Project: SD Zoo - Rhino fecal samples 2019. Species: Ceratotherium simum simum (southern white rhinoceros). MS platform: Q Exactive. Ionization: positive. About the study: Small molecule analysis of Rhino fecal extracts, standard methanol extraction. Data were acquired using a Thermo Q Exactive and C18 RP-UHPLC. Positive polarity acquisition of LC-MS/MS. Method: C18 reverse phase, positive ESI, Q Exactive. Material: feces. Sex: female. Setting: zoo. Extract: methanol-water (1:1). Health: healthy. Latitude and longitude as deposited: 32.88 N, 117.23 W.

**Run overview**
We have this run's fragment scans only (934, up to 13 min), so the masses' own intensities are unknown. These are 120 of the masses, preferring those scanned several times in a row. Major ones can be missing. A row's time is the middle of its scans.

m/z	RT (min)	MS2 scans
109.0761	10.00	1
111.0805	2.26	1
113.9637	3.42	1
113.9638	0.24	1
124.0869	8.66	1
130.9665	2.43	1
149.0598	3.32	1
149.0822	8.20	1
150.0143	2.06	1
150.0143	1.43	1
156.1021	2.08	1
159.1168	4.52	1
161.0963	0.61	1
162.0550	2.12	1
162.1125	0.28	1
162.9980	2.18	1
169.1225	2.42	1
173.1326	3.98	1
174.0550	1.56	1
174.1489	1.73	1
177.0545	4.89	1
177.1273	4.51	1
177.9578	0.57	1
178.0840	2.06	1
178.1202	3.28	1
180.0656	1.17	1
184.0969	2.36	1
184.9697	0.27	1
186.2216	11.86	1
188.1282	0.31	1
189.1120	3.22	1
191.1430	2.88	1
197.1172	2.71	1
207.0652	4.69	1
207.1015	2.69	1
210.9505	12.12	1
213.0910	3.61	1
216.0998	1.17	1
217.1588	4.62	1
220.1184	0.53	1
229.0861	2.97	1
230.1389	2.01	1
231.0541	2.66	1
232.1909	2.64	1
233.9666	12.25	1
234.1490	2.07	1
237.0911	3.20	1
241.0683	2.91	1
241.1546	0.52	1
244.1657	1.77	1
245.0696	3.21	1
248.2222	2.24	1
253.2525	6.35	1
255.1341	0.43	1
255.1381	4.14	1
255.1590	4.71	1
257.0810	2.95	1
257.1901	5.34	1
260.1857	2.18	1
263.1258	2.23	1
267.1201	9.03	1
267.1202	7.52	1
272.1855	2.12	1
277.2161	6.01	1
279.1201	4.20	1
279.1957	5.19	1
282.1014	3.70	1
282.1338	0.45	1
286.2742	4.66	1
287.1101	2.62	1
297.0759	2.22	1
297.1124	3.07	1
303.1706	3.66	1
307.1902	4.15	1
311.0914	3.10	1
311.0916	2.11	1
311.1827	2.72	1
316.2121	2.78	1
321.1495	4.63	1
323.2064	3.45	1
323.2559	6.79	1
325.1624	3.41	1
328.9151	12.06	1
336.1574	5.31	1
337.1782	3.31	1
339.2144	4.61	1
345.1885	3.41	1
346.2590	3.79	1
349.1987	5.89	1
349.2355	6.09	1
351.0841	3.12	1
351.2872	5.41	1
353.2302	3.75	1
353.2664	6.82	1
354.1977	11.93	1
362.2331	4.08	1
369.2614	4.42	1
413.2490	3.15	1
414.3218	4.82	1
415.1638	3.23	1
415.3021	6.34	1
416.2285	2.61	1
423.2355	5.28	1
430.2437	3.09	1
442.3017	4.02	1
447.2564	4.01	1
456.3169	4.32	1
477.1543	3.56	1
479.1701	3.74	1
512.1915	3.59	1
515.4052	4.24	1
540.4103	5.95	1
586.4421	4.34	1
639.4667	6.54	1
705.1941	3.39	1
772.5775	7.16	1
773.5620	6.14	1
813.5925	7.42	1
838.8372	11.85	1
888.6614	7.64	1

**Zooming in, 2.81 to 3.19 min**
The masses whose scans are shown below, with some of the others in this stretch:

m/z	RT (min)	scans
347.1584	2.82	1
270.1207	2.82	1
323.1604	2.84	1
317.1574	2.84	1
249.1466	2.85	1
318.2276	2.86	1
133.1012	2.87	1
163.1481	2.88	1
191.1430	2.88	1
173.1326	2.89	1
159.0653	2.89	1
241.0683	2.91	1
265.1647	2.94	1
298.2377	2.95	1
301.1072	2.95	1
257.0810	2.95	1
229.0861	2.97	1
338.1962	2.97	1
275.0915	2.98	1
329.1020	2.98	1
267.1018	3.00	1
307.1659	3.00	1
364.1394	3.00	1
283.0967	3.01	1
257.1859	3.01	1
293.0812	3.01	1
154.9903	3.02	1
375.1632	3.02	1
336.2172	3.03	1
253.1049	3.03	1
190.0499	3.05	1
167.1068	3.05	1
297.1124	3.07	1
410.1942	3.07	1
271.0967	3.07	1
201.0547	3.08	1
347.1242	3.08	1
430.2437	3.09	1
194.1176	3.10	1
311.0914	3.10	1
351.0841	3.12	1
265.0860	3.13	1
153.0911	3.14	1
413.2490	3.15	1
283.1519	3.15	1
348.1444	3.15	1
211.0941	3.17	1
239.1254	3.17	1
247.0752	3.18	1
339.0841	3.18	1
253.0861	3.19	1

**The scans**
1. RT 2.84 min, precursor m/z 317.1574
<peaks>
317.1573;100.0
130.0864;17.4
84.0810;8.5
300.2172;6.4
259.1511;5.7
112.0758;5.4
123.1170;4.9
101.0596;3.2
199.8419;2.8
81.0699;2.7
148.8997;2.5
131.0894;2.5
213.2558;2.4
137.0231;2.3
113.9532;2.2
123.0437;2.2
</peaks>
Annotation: Low-mass fragments fit 130.0864 C6H12NO2+, 123.1170 C9H15+, 123.0437 C7H7O2+, 112.0758 C6H10NO+, 101.0596 C5H9O2+, 84.0810 C5H10N+, 81.0699 C6H9+. Possible markers: 84.0810 (lysine or pipecolate immonium). Formula: undetermined. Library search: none.

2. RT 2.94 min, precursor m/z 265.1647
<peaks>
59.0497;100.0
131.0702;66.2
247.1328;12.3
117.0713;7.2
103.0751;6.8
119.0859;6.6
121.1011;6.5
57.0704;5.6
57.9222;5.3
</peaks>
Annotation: Likely formula C12H24O6 ([M+H]+, ion C12H25O6+).
Candidates for C12H24O6 [M+H]+, with the chance of each: CC(O)COC(C)COC(C)COC(C)C(=O)O (in silico), p=16% | 2-[2-(2-hydroxypropoxy)propoxy]propyl 2-hydroxypropanoate, CC(O)COC(C)COC(C)COC(=O)C(C)O, p=11% | CC(CO)OCC(C)OCC(C)OCC(O)C=O, p=3% | not listed, p=70%
Peaks: 131.0702 C6H11O3+ | 121.1011 C9H13+ | 119.0859 C9H11+ | 103.0751 C5H11O2+ | 59.0497 C3H7O+ | 57.0704 C4H9+

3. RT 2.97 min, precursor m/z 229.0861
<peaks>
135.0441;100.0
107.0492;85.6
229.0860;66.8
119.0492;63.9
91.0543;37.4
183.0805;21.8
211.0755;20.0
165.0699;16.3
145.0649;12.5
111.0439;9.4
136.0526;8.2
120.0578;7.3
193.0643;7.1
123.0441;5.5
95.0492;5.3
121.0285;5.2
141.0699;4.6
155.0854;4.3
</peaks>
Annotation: The ion is C14H13O3+. Likely class: Stilbenes.
Peaks: 229.0860 C14H13O3+ (precursor) | 211.0755 C14H11O2+ (H2O lost) | 193.0643 C14H9O+ (2 H2O lost) | 183.0805 C13H11O+ (CH2O2 lost) | 165.0699 C13H9+ (CH2O2 + H2O lost) | 155.0854 C12H11+ (C2H2O3 lost) | 145.0649 C10H9O+ (C4H4O2 lost) | 141.0699 C11H9+ (C3H4O3 lost) | 135.0441 C8H7O2+ (C6H6O lost) | 123.0441 C7H7O2+ | 121.0285 C7H5O2+ | 119.0492 C8H7O+ | 111.0439 C6H7O2+ | 107.0492 C7H7O+ | 95.0492 C6H7O+ | 91.0543 C7H7+

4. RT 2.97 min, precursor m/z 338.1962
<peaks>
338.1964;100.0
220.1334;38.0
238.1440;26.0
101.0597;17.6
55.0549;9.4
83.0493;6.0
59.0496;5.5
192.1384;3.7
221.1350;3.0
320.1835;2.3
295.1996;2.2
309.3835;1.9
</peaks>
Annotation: The ion is C18H28NO5+.
Candidates for C18H27NO5 [M+H]+, with the chance of each: Neosarranicine, CC=C(C)C(=O)OC1CCN2CCC(COC(=O)C(=CC)CO)C12, p=11% | 3,6-tigloyloxy-7-hydroxytropane, CC=C(C)C(=O)OC1CC2C(O)C(OC(=O)C(C)=CC)C(C1)N2C, p=6% | not listed, p=83%
Peaks: 338.1964 C18H28NO5+ (precursor) | 238.1440 C13H20NO3+ | 220.1334 C13H18NO2+ | 192.1384 C12H18NO+ | 101.0597 C5H9O2+ | 83.0493 C5H7O+ | 59.0496 C3H7O+ | 55.0549 C4H7+

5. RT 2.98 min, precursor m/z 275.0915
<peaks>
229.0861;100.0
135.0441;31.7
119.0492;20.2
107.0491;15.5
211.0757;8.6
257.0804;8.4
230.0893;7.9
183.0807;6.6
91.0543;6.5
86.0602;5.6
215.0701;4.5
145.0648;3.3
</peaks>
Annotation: Likely formula C15H14O5 ([M+H]+, ion C15H15O5+). Likely class: Stilbenes.
Peaks: 257.0804 C15H13O4+ (H2O lost) | 229.0861 C14H13O3+ (CH2O2 lost) | 215.0701 C13H11O3+ (C2H4O2 lost) | 211.0757 C14H11O2+ (CH2O2 + H2O lost) | 183.0807 C13H11O+ (C2H4O4 lost) | 135.0441 C8H7O2+ | 119.0492 C8H7O+ | 107.0491 C7H7O+ | 91.0543 C7H7+

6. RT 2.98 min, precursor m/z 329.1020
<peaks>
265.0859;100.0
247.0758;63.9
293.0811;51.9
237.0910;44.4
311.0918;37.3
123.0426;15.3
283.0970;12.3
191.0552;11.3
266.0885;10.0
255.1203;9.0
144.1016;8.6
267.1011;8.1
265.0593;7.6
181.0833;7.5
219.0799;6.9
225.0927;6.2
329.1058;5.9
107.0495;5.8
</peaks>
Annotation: Likely formula C18H16O6 ([M+H]+, ion C18H17O6+).
Candidates for C18H16O6 [M+H]+, with the chance of each: Americanin D, O=CC=Cc1cc(O)c2c(c1)C(CO)C(c1ccc(O)c(O)c1)O2, p=7% | 2,4-bis(4-hydroxyphenyl)cyclobutane-1,3-dicarboxylic acid, O=C(O)C1C(c2ccc(O)cc2)C(C(=O)O)C1c1ccc(O)cc1, p=5% | 3,4-bis(2-hydroxyphenyl)cyclobutane-1,2-dicarboxylic acid, O=C(O)C1C(C(=O)O)C(c2ccccc2O)C1c1ccccc1O, p=4% | not listed, p=84%
Peaks: 329.1058 C18H17O6+ (precursor) | 311.0918 C18H15O5+ (H2O lost) | 293.0811 C18H13O4+ (2 H2O lost) | 283.0970 C17H15O4+ (CH2O2 lost) | 267.1011 C17H15O3+ (CH2O3 lost) | 265.0859 C17H13O3+ (CH2O2 + H2O lost) | 247.0758 C17H11O2+ | 237.0910 C16H13O2+ (C2H4O4 lost) | 219.0799 C16H11O+ | 191.0552 C7H11O6+ | 107.0495 C7H7O+

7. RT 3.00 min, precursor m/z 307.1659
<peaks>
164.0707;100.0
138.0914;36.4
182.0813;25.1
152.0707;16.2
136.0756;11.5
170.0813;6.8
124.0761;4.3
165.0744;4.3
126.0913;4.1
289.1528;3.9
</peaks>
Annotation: The ion is C16H23N2O4+.
Peaks: 182.0813 C9H12NO3+ | 170.0813 C8H12NO3+ | 164.0707 C9H10NO2+ | 152.0707 C8H10NO2+ | 138.0914 C8H12NO+ | 136.0756 C8H10NO+ | 126.0913 C7H12NO+ | 124.0761 C7H10NO+

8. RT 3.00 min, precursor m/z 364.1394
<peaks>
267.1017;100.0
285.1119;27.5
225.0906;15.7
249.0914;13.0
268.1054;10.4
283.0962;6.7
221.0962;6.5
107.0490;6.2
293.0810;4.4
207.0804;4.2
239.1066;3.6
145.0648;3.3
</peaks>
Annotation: Likely formula C18H18O7 ([M+NH4]+, ion C18H22NO7+). This scan alone may not settle the call.
Candidates for C18H18O7 [M+NH4]+, with the chance of each: Inumakilactone B, C=CC1OC(=O)C=C2C3(C)C4OC4C(O)C4(C)C(=O)OC(C43)C3OC213, p=10% | Icacenone, O=C1CC2C(CC3OC(=O)C4C3C23COC4(O)C(O)C3)c2occc21, p=3% | O=C(O)CCCC1=C(CCCC(=O)O)C(=O)c2c(O)cccc2C1=O, p=3% | not listed, p=84%
Peaks: 293.0810 C18H13O4+ | 285.1119 C17H17O4+ (CH5NO3 lost) | 283.0962 C17H15O4+ | 267.1017 C17H15O3+ | 249.0914 C17H13O2+ | 225.0906 C15H13O2+ | 221.0962 C16H13O+ | 207.0804 C15H11O+ | 107.0490 C7H7O+

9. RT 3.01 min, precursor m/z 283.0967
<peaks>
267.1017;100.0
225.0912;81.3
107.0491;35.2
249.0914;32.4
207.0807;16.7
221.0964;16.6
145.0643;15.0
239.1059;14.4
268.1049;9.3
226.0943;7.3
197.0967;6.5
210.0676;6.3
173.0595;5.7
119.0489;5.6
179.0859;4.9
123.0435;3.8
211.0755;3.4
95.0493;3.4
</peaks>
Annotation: The ion is C17H15O4+.
Peaks: 239.1059 C16H15O2+ (CO2 lost) | 225.0912 C15H13O2+ (C2H2O2 lost) | 221.0964 C16H13O+ (CH2O3 lost) | 207.0807 C15H11O+ (C2H4O3 lost) | 197.0967 C14H13O+ (C3H2O3 lost) | 179.0859 C14H11+ | 173.0595 C11H9O2+ | 145.0643 C10H9O+ | 119.0489 C8H7O+ | 107.0491 C7H7O+

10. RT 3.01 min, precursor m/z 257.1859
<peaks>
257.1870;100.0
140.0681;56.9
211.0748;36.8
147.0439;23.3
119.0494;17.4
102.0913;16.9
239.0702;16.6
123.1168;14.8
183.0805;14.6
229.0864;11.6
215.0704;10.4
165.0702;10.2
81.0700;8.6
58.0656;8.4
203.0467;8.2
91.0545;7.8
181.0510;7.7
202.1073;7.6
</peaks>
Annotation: Best ion formula, uncertain: C13H25N2O3+. This scan alone may not settle the call.

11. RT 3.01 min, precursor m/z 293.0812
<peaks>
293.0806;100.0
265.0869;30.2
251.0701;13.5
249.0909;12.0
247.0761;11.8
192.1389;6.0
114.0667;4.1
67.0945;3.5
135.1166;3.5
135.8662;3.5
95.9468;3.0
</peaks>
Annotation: Appears at about the same time as scan 6, and the two masses fit one molecule, C18H16O6, as [M+H]+ there and [M+H-2H2O]+ here. So this ion is probably C18H13O4+.
Peaks: 293.0806 C18H13O4+ (precursor) | 265.0869 C17H13O3+ (CO lost) | 251.0701 C16H11O3+ (C2H2O lost) | 249.0909 C17H13O2+ (CO2 lost) | 247.0761 C17H11O2+ (CH2O2 lost)

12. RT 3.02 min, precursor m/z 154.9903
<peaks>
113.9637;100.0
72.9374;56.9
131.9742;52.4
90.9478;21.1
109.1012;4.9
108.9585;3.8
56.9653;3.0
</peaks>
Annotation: Reads as inorganic or metal-containing ion.

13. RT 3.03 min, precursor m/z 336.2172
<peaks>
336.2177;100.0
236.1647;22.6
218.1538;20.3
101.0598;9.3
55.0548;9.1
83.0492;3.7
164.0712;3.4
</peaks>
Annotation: The ion is C19H30NO4+.
Peaks: 336.2177 C19H30NO4+ (precursor) | 236.1647 C14H22NO2+ | 218.1538 C14H20NO+ | 164.0712 C9H10NO2+ | 101.0598 C5H9O2+ | 83.0492 C5H7O+ | 55.0548 C4H7+

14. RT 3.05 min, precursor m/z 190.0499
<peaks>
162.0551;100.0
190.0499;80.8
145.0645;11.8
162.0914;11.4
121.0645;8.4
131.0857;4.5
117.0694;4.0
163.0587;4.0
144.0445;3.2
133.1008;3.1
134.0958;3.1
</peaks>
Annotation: [M+H]+ of C10H7NO3; best candidate, uncertain: Kynurenic acid, O=C(O)c1cc(=O)c2ccccc2[nH]1. Likely class: Quinolines and derivatives.
Candidates for C10H7NO3 [M+H]+, with the chance of each: Kynurenic acid, O=C(O)c1cc(=O)c2ccccc2[nH]1, p=52% | 8-hydroxy-2-quinolinecarboxylic acid, O=C(O)c1ccc2cccc(O)c2n1, p=7% | not listed, p=41%
Peaks: 190.0499 C10H8NO3+ (precursor) | 162.0551 C9H8NO2+ (CO lost)

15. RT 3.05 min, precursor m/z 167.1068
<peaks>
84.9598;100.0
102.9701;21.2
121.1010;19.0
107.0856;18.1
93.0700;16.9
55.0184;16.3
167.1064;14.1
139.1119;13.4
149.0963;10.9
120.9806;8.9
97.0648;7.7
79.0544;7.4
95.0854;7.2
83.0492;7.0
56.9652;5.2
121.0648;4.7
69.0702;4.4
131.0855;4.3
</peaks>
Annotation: The ion is C10H15O2+.

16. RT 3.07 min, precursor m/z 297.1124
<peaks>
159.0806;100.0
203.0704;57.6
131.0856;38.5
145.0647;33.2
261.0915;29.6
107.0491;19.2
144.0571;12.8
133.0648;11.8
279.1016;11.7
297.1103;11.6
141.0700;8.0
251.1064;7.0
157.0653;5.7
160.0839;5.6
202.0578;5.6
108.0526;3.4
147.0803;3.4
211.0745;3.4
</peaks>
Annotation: The ion is C18H17O4+.
Peaks: 297.1103 C18H17O4+ (precursor) | 279.1016 C18H15O3+ (H2O lost) | 261.0915 C18H13O2+ (2 H2O lost) | 251.1064 C17H15O2+ (CH2O2 lost) | 203.0704 C12H11O3+ (C6H6O lost) | 159.0806 C11H11O+ | 157.0653 C11H9O+ | 145.0647 C10H9O+ | 144.0571 C10H8O+• | 141.0700 C11H9+ | 133.0648 C9H9O+ | 131.0856 C10H11+ | 107.0491 C7H7O+

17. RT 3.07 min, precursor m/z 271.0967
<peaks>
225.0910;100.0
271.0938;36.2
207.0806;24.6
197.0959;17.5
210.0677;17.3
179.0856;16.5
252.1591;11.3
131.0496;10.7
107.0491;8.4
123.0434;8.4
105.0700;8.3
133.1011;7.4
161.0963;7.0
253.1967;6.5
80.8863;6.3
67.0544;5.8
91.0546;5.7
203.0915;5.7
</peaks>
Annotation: Likely formula C16H14O4 ([M+H]+, ion C16H15O4+).
Candidates for C16H14O4 [M+H]+, with the chance of each: 2-(6-hydroxy-9H-xanthen-3-yl)propanoic acid, CC(C(=O)O)c1ccc2c(c1)Oc1cc(O)ccc1C2, p=15% | O=C(O)Cc1cc(O)cc(C=Cc2ccc(O)cc2)c1, p=8% | 2-[3-(3-hydroxybenzoyl)phenyl]propanoic acid, CC(C(=O)O)c1cccc(C(=O)c2cccc(O)c2)c1, p=3% | not listed, p=74%
Peaks: 271.0938 C16H15O4+ (precursor) | 225.0910 C15H13O2+ (CH2O2 lost) | 210.0677 C14H10O2+• | 207.0806 C15H11O+ (CH2O2 + H2O lost) | 197.0959 C14H13O+ (C2H2O3 lost) | 179.0856 C14H11+ (C2H4O4 lost) | 131.0496 C9H7O+ | 123.0434 C7H7O2+ | 107.0491 C7H7O+ | 105.0700 C8H9+ | 91.0546 C7H7+ | 67.0544 C5H7+

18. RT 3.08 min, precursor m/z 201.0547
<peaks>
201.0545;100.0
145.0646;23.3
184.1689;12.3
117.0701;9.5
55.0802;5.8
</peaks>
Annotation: Likely formula C12H8O3 ([M+H]+, ion C12H9O3+).
Candidates for C12H8O3 [M+H]+, with the chance of each: 5-Methylangelicin, Cc1cc2occc2c2oc(=O)ccc12, p=40% | 6-methylfuro[2,3-h]chromen-2-one, Cc1cc2ccc(=O)oc2c2ccoc12, p=4% | 8H-pyrano[2,3-f]chromen-2-one, O=c1ccc2ccc3c(c2o1)C=CCO3, p=3% | not listed, p=53%
Peaks: 201.0545 C12H9O3+ (precursor) | 145.0646 C10H9O+ (C2O2 lost) | 117.0701 C9H9+ (C3O3 lost)

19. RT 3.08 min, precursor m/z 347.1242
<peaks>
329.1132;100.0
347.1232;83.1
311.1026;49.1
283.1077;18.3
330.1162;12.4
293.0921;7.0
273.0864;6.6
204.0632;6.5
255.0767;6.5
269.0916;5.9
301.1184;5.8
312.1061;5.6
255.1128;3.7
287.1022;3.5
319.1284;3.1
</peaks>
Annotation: Likely formula C17H18N2O6 ([M+H]+, ion C17H19N2O6+).
Candidates for C17H18N2O6 [M+H]+, with the chance of each: O=Cc1cc(CCC(=O)O)c(Cc2[nH]c(C=O)cc2CCC(=O)O)[nH]1, p=21% | not listed, p=79%
Peaks: 347.1232 C17H19N2O6+ (precursor) | 329.1132 C17H17N2O5+ (H2O lost) | 311.1026 C17H15N2O4+ (2 H2O lost) | 301.1184 C16H17N2O4+ (CH2O2 lost) | 293.0921 C17H13N2O3+ (3 H2O lost) | 283.1077 C16H15N2O3+ (CH2O2 + H2O lost) | 273.0864 C14H13N2O4+ (C3H6O2 lost) | 269.0916 C15H13N2O3+ (C2H6O3 lost) | 255.0767 C14H11N2O3+ (C3H8O3 lost)

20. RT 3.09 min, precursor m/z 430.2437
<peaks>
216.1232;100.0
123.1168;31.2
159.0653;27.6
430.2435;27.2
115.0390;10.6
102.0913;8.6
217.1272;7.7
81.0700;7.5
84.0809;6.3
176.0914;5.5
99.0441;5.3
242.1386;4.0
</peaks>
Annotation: The ion is C21H36NO8+.
Peaks: 430.2435 C21H36NO8+ (precursor) | 242.1386 C12H20NO4+ | 216.1232 C10H18NO4+ | 176.0914 C7H14NO4+ | 159.0653 C7H11O4+ | 123.1168 C9H15+ | 115.0390 C5H7O3+ | 102.0913 C5H12NO+ | 99.0441 C5H7O2+ | 84.0809 C5H10N+ | 81.0700 C6H9+

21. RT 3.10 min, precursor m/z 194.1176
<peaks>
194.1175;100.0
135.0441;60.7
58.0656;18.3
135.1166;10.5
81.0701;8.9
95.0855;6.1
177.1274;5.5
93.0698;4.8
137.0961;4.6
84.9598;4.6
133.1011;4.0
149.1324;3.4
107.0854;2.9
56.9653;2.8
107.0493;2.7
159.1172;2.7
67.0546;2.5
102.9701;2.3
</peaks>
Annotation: The ion is C11H16NO2+.
Peaks: 194.1175 C11H16NO2+ (precursor) | 137.0961 C9H13O+ (C2H3NO lost) | 135.1166 C10H15+ (CHNO2 lost) | 135.0441 C8H7O2+ (C3H9N lost) | 133.1011 C10H13+ (CH3NO2 lost) | 107.0854 C8H11+ (C3H5NO2 lost) | 107.0493 C7H7O+ (C4H9NO lost) | 95.0855 C7H11+ (C4H5NO2 lost) | 93.0698 C7H9+ | 81.0701 C6H9+ | 67.0546 C5H7+ | 58.0656 C3H8N+

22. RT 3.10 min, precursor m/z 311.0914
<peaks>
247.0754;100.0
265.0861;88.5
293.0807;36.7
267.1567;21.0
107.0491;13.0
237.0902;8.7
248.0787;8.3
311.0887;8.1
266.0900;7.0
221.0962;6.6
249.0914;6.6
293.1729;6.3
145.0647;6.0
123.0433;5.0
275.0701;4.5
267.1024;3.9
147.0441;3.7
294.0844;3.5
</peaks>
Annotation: The ion is C18H15O5+.
Peaks: 311.0887 C18H15O5+ (precursor) | 293.0807 C18H13O4+ (H2O lost) | 275.0701 C18H11O3+ (2 H2O lost) | 265.0861 C17H13O3+ (CH2O2 lost) | 249.0914 C17H13O2+ (CH2O3 lost) | 247.0754 C17H11O2+ (CH2O2 + H2O lost) | 237.0902 C16H13O2+ (C2H2O3 lost) | 221.0962 C16H13O+ (C2H2O4 lost) | 145.0647 C10H9O+ | 123.0433 C7H7O2+ | 107.0491 C7H7O+

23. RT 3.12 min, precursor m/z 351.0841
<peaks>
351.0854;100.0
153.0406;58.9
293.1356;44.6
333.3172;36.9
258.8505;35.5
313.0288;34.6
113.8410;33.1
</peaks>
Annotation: Best ion formula, uncertain: C18H16NaO6+. This scan alone may not settle the call.

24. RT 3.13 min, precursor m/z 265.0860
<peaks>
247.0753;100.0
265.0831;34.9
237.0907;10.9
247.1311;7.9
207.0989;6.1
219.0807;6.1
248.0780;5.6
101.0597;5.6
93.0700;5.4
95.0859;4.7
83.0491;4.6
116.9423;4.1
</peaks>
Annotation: The ion is C17H13O3+.
Peaks: 265.0831 C17H13O3+ (precursor) | 247.0753 C17H11O2+ (H2O lost) | 237.0907 C16H13O2+ (CO lost) | 219.0807 C16H11O+ (CH2O2 lost) | 83.0491 C5H7O+

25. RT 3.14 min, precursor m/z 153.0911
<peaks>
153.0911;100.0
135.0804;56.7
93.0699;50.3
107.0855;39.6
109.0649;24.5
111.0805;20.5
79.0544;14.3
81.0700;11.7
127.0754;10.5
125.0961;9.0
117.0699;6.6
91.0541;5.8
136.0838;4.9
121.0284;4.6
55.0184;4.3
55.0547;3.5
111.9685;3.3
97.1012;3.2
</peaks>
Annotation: The ion is C9H13O2+.
Peaks: 153.0911 C9H13O2+ (precursor) | 135.0804 C9H11O+ (H2O lost) | 127.0754 C7H11O2+ (C2H2 lost) | 125.0961 C8H13O+ (CO lost) | 117.0699 C9H9+ (2 H2O lost) | 111.0805 C7H11O+ (C2H2O lost) | 109.0649 C7H9O+ (C2H4O lost) | 107.0855 C8H11+ (CH2O2 lost) | 97.1012 C7H13+ (C2O2 lost) | 93.0699 C7H9+ (C2H4O2 lost) | 91.0541 C7H7+ (C2H6O2 lost) | 81.0700 C6H9+ (C3H4O2 lost) | 79.0544 C6H7+ (C3H6O2 lost) | 55.0547 C4H7+ (C5H6O2 lost) | 55.0184 C3H3O+ (C6H10O lost)

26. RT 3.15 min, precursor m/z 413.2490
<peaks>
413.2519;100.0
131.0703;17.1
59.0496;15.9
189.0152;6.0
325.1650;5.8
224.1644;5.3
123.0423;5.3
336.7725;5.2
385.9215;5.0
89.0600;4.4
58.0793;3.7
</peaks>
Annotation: Low-mass fragments fit 131.0703 C6H11O3+, 89.0600 C4H9O2+, 59.0496 C3H7O+. Possible markers: 89.0600 (polyethylene glycol unit). Formula: undetermined. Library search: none.

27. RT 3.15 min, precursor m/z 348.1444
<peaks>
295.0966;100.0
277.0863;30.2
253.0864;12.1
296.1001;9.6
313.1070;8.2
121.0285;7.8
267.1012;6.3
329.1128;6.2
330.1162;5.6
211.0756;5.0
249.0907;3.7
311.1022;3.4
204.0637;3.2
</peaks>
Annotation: Likely formula C18H18O6 ([M+NH4]+, ion C18H22NO6+).
Candidates for C18H18O6 [M+NH4]+, with the chance of each: O=C(O)CCc1ccc(Oc2cc(CCC(=O)O)ccc2O)cc1, p=9% | O=C(O)CCc1ccc(O)c(-c2cc(CCC(=O)O)ccc2O)c1, p=8% | O=C(O)CC(c1cccc(O)c1)C(CC(=O)O)c1cccc(O)c1 (in silico), p=3% | not listed, p=80%
Peaks: 313.1070 C18H17O5+ (H2O + NH3 lost) | 295.0966 C18H15O4+ (2 H2O + NH3 lost) | 277.0863 C18H13O3+ | 267.1012 C17H15O3+ | 253.0864 C16H13O3+ | 211.0756 C14H11O2+ | 121.0285 C7H5O2+

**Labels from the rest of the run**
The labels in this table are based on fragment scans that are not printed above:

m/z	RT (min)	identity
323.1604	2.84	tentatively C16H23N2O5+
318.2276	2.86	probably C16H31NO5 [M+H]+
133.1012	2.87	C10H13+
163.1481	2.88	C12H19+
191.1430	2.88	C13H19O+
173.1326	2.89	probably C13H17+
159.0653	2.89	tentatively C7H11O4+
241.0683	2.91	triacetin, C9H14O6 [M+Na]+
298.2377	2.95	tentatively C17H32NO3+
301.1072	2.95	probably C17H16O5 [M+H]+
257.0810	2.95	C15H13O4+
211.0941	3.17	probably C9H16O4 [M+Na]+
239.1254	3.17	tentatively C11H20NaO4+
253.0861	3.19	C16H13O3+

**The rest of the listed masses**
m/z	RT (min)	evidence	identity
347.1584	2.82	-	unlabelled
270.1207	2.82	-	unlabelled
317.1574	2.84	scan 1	unlabelled
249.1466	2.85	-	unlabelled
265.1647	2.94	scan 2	probably C12H24O6 [M+H]+
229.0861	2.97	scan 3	C14H13O3+
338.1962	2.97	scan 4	C18H28NO5+
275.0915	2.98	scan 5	probably C15H14O5 [M+H]+
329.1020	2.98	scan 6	probably C18H16O6 [M+H]+
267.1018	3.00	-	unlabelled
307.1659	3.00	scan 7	C16H23N2O4+
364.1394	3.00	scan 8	probably C18H18O7 [M+NH4]+
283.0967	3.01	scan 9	C17H15O4+
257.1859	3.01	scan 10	tentatively C13H25N2O3+
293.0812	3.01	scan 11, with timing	probably [M+H-2H2O]+ of the molecule that gives 329.1020 (C18H16O6)
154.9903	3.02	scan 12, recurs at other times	probably an inorganic or metal-containing ion (perhaps background, or a peak's tail)
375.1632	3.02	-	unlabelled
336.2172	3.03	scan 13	C19H30NO4+
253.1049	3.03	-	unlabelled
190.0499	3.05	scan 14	tentatively Kynurenic acid, C10H7NO3 [M+H]+
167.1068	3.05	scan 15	probably C10H15O2+
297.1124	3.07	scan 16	C18H17O4+
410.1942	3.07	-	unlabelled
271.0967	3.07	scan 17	probably C16H14O4 [M+H]+
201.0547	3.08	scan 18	probably C12H8O3 [M+H]+
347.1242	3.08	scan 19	probably C17H18N2O6 [M+H]+
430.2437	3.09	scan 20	C21H36NO8+
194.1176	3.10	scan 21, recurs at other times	C11H16NO2+ (perhaps background, or a peak's tail)
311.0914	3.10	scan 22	C18H15O5+
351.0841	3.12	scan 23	tentatively C18H16NaO6+
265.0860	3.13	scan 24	C17H13O3+
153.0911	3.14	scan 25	C9H13O2+
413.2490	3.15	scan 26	unlabelled
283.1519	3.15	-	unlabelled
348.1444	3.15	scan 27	probably C18H18O6 [M+NH4]+
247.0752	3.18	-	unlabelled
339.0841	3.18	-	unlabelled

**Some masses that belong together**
- At 2.98 min, 2 masses probably come from one molecule, C18H16O6: 329.1020 [M+H]+ and 293.0812 [M+H-2H2O]+.